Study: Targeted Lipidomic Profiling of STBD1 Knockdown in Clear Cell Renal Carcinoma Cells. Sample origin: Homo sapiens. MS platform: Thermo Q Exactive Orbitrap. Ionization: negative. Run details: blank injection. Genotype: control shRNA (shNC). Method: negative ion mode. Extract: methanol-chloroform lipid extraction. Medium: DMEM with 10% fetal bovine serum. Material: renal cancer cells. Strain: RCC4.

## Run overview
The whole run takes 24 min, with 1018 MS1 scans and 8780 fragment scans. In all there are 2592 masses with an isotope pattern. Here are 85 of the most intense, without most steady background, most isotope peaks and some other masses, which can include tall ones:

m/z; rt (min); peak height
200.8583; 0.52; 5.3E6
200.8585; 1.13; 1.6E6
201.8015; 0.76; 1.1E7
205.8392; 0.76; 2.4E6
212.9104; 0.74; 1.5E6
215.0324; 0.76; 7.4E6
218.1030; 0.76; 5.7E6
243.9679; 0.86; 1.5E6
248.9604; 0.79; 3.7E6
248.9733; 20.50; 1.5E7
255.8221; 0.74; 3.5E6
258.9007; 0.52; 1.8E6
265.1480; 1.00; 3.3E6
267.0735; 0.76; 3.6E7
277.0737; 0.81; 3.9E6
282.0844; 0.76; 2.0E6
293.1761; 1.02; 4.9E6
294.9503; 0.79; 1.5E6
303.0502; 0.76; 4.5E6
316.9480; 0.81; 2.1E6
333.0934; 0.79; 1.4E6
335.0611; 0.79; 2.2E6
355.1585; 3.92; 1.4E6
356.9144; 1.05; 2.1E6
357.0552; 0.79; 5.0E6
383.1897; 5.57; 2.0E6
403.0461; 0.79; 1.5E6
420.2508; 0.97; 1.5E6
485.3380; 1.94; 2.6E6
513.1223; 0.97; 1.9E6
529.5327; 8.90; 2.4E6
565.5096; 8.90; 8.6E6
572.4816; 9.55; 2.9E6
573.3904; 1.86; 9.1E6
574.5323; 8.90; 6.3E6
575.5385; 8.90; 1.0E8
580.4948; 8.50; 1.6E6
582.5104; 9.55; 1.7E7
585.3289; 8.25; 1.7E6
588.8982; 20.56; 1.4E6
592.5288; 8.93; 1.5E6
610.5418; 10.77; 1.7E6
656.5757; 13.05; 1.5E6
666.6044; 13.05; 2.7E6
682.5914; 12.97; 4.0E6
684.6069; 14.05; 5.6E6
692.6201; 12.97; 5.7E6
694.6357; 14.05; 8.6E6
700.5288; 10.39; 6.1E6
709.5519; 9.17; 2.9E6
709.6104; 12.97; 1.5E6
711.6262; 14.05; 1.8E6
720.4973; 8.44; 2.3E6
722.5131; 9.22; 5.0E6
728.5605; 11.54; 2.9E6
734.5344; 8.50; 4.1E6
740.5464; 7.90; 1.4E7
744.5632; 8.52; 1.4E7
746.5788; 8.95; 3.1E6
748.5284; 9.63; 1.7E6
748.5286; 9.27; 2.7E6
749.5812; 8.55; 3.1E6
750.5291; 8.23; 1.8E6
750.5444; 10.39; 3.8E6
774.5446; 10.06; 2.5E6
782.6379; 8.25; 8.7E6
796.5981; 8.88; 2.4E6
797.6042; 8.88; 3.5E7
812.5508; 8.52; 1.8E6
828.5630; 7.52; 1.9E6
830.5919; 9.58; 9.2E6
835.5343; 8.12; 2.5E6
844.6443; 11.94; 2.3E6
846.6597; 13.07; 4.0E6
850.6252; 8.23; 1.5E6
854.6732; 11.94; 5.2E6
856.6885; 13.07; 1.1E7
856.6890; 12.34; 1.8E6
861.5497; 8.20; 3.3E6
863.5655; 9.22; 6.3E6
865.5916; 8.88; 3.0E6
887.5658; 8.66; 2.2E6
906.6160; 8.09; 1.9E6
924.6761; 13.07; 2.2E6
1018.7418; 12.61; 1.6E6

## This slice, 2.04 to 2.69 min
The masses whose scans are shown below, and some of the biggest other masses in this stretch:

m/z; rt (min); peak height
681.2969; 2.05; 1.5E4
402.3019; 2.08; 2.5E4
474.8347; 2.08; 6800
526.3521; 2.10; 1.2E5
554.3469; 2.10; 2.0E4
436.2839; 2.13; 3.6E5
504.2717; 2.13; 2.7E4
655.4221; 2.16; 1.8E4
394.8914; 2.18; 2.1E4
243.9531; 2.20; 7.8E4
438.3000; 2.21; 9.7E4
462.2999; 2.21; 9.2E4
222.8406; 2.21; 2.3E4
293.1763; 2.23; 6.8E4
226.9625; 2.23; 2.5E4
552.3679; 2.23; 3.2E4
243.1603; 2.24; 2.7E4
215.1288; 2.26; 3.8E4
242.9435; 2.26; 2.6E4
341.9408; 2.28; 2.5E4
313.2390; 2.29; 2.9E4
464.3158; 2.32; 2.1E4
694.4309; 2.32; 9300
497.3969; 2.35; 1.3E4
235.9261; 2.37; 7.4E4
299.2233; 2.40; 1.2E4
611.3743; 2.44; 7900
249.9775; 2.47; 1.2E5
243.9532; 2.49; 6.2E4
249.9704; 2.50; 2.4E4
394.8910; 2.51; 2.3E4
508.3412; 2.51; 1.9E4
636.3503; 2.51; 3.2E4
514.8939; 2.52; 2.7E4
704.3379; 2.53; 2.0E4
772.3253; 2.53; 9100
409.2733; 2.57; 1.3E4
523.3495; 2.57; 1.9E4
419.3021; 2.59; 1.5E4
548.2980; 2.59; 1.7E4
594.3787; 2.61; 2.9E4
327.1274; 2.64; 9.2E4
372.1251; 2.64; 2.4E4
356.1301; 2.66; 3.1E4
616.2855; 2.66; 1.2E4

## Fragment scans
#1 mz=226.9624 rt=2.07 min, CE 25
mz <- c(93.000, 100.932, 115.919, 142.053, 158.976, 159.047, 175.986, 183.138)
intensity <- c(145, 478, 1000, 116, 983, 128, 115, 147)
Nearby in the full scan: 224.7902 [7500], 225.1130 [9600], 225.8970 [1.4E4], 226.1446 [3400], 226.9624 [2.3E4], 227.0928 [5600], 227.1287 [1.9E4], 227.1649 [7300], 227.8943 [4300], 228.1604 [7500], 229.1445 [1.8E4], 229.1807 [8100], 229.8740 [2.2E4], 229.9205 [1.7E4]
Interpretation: Reads as inorganic or metal-containing ion. The spectrum may be mixed.

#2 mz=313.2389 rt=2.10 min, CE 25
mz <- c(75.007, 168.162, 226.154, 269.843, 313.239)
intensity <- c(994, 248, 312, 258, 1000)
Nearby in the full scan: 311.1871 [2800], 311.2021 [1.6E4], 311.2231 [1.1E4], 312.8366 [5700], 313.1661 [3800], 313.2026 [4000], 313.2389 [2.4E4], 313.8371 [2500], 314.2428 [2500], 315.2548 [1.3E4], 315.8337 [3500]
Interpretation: Composition C18H33O4-; not identified further. A better scan would help confirm this. Much of the strong signal is not assigned to this ion.

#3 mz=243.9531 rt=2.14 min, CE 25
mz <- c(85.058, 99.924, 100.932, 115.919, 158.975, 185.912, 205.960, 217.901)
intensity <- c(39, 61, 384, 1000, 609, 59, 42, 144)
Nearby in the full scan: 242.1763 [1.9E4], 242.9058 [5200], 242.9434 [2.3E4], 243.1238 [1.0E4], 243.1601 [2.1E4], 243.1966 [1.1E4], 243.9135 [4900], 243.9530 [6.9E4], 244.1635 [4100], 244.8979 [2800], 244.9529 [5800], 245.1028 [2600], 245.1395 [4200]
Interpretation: Reads as inorganic or metal-containing ion.

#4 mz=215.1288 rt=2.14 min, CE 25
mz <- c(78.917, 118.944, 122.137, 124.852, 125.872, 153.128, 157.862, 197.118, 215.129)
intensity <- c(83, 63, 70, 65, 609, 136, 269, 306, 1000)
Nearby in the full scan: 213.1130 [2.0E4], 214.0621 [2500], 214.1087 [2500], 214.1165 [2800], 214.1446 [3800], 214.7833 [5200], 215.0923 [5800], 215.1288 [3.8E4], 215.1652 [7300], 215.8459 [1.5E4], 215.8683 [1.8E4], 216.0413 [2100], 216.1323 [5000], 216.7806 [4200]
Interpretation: Likely formula C11H20O4 ([M-H]-, ion C11H19O4-).

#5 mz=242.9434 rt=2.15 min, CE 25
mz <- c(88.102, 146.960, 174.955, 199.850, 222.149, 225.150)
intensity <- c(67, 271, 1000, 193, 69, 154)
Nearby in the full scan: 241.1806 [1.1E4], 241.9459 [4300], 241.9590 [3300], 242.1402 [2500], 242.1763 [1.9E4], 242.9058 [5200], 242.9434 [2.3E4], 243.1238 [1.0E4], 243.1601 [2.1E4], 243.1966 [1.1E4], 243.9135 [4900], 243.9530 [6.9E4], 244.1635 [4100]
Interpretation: Reads as inorganic or metal-containing ion. A better scan would help confirm this. The spectrum may be mixed.

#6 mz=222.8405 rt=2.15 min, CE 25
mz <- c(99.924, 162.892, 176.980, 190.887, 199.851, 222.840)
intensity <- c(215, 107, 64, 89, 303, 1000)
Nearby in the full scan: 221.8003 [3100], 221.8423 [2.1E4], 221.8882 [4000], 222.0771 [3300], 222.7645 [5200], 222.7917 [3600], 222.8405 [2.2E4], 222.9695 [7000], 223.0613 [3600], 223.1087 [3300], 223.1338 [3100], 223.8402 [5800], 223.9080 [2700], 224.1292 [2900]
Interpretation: Reads as inorganic or metal-containing ion. The spectrum may be mixed.

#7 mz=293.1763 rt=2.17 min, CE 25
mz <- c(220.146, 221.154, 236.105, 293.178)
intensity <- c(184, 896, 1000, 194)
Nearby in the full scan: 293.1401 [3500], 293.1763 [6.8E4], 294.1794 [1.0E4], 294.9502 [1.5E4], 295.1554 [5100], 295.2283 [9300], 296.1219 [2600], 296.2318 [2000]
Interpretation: Likely formula C17H26O4 ([M-H]-, ion C17H25O4-).
Structure candidates for C17H26O4 [M-H]-, most likely first: CC(C)(C)C1=CC(O)(CCC(=O)O)C=C(C(C)(C)C)C1=O (37%); CCOC(=O)C1=CC(O)(C(C)(C)C)C(=O)C(C(C)(C)C)=C1 (4%); (3,5-ditert-butyl-4-hydroxyphenyl) 3-hydroxypropanoate, CC(C)(C)c1cc(OC(=O)CCO)cc(C(C)(C)C)c1O (4%); other (55%)
Assigned peaks: 220.146 C14H20O2-•; 221.154 C14H21O2- (loss of C3H4O2); 236.105 C13H16O4-•; 293.178 C17H25O4- (precursor)

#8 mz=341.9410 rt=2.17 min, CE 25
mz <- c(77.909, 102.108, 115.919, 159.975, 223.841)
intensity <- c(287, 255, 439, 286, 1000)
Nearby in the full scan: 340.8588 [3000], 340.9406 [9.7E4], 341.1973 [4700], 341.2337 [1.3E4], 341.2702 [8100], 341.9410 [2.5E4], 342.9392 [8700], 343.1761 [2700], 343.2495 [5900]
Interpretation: Reads as inorganic or metal-containing ion.

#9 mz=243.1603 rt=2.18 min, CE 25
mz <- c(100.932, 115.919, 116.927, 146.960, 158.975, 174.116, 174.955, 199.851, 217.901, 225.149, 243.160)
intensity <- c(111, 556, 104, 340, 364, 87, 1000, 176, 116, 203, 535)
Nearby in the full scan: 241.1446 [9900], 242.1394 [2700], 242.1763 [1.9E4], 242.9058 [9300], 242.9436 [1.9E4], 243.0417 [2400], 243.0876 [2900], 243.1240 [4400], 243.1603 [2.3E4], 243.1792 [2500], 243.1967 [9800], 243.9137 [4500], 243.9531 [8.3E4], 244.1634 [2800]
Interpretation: Best ion formula, uncertain: C13H23O4-. Much of the strong signal is not assigned to this ion. The spectrum may be mixed.

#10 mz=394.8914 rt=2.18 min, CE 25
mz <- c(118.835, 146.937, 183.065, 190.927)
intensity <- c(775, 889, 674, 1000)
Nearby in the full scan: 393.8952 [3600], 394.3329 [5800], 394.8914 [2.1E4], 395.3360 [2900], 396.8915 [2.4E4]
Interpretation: Reads as inorganic or metal-containing ion.

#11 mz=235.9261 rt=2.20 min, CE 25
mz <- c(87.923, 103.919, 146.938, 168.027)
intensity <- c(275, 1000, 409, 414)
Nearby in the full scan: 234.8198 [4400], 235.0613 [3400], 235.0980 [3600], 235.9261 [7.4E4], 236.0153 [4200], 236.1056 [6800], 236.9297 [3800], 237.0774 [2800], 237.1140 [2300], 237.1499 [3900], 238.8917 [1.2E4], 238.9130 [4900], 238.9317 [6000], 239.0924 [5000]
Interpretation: Reads as inorganic or metal-containing ion.

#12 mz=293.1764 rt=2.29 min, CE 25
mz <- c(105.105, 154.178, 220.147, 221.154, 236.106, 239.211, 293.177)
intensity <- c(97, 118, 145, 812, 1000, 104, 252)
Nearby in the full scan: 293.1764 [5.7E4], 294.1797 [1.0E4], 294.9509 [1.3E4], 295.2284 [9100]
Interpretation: Likely formula C17H26O4 ([M-H]-, ion C17H25O4-).
Structure candidates for C17H26O4 [M-H]-, most likely first: CC(C)(C)C1=CC(O)(CCC(=O)O)C=C(C(C)(C)C)C1=O (36%); CCOC(=O)C1=CC(O)(C(C)(C)C)C(=O)C(C(C)(C)C)=C1 (4%); (3,5-ditert-butyl-4-hydroxyphenyl) 3-hydroxypropanoate, CC(C)(C)c1cc(OC(=O)CCO)cc(C(C)(C)C)c1O (4%); other (56%)
Assigned peaks: 220.147 C14H20O2-•; 221.154 C14H21O2- (loss of C3H4O2); 236.106 C13H16O4-•; 293.177 C17H25O4- (precursor)

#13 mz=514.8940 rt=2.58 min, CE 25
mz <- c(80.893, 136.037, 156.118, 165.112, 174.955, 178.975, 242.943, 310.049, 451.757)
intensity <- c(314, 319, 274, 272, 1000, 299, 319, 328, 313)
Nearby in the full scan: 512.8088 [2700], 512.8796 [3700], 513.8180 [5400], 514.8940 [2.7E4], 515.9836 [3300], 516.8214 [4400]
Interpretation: Reads as inorganic or metal-containing ion. A better scan would help confirm this.

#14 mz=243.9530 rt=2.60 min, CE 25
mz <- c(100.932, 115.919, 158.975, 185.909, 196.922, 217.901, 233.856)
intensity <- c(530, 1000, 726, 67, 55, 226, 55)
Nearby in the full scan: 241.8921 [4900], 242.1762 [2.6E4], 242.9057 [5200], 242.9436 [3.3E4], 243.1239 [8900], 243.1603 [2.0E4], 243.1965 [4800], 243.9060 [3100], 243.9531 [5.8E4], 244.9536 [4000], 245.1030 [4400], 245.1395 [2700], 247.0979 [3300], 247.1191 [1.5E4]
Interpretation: Reads as inorganic or metal-containing ion.

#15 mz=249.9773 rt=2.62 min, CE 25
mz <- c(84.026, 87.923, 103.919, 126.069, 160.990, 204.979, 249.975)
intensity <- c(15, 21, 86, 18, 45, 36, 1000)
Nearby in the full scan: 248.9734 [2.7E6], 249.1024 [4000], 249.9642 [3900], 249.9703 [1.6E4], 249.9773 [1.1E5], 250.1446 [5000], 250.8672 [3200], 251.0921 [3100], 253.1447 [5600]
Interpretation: Reads as inorganic or metal-containing ion. A better scan would help confirm this.

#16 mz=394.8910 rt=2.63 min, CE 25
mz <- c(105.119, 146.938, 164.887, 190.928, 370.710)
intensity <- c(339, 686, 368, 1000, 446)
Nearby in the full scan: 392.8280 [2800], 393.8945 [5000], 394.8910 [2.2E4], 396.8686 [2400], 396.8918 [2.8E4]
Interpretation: Reads as inorganic or metal-containing ion.

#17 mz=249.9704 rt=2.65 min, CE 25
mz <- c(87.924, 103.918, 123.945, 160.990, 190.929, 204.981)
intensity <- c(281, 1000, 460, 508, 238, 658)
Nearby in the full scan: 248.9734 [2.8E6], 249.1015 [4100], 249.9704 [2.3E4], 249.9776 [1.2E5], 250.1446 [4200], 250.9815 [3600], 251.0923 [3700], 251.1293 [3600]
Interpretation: Reads as inorganic or metal-containing ion. The spectrum may be mixed.

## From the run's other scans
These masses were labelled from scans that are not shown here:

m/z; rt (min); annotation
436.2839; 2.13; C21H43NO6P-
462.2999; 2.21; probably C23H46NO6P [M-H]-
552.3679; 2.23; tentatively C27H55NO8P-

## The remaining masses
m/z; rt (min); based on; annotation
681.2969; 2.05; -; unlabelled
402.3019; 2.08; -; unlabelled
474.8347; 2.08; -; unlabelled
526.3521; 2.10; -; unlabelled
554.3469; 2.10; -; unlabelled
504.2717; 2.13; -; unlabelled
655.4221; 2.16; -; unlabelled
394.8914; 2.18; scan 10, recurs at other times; probably an inorganic or metal-containing ion (perhaps background, or a peak's tail)
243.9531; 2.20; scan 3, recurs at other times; probably an inorganic or metal-containing ion (perhaps background, or a peak's tail)
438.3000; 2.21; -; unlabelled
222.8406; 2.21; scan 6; probably an inorganic or metal-containing ion
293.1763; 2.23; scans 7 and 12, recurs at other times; probably C17H26O4 [M-H]- (perhaps background, or a peak's tail)
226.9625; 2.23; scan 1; probably an inorganic or metal-containing ion
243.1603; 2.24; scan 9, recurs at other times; tentatively C13H23O4- (the spectrum may be mixed) (perhaps background, or a peak's tail)
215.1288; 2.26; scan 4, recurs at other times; probably C11H20O4 [M-H]- (perhaps background, or a peak's tail)
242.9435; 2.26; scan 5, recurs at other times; probably an inorganic or metal-containing ion (perhaps background, or a peak's tail)
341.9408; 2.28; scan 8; probably an inorganic or metal-containing ion
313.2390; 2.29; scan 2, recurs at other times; probably C18H33O4- (the spectrum may be mixed) (perhaps background, or a peak's tail)
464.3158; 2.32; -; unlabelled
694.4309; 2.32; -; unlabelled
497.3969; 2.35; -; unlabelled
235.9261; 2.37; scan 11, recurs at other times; probably an inorganic or metal-containing ion (perhaps background, or a peak's tail)
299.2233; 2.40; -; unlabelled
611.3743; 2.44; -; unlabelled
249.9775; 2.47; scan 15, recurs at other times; probably an inorganic or metal-containing ion (perhaps background, or a peak's tail)
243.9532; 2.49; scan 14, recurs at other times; probably an inorganic or metal-containing ion (perhaps background, or a peak's tail)
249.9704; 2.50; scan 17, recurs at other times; probably an inorganic or metal-containing ion (perhaps background, or a peak's tail)
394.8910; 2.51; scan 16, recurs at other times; probably an inorganic or metal-containing ion (perhaps background, or a peak's tail)
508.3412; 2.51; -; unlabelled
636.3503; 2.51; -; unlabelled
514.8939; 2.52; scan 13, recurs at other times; probably an inorganic or metal-containing ion (perhaps background, or a peak's tail)
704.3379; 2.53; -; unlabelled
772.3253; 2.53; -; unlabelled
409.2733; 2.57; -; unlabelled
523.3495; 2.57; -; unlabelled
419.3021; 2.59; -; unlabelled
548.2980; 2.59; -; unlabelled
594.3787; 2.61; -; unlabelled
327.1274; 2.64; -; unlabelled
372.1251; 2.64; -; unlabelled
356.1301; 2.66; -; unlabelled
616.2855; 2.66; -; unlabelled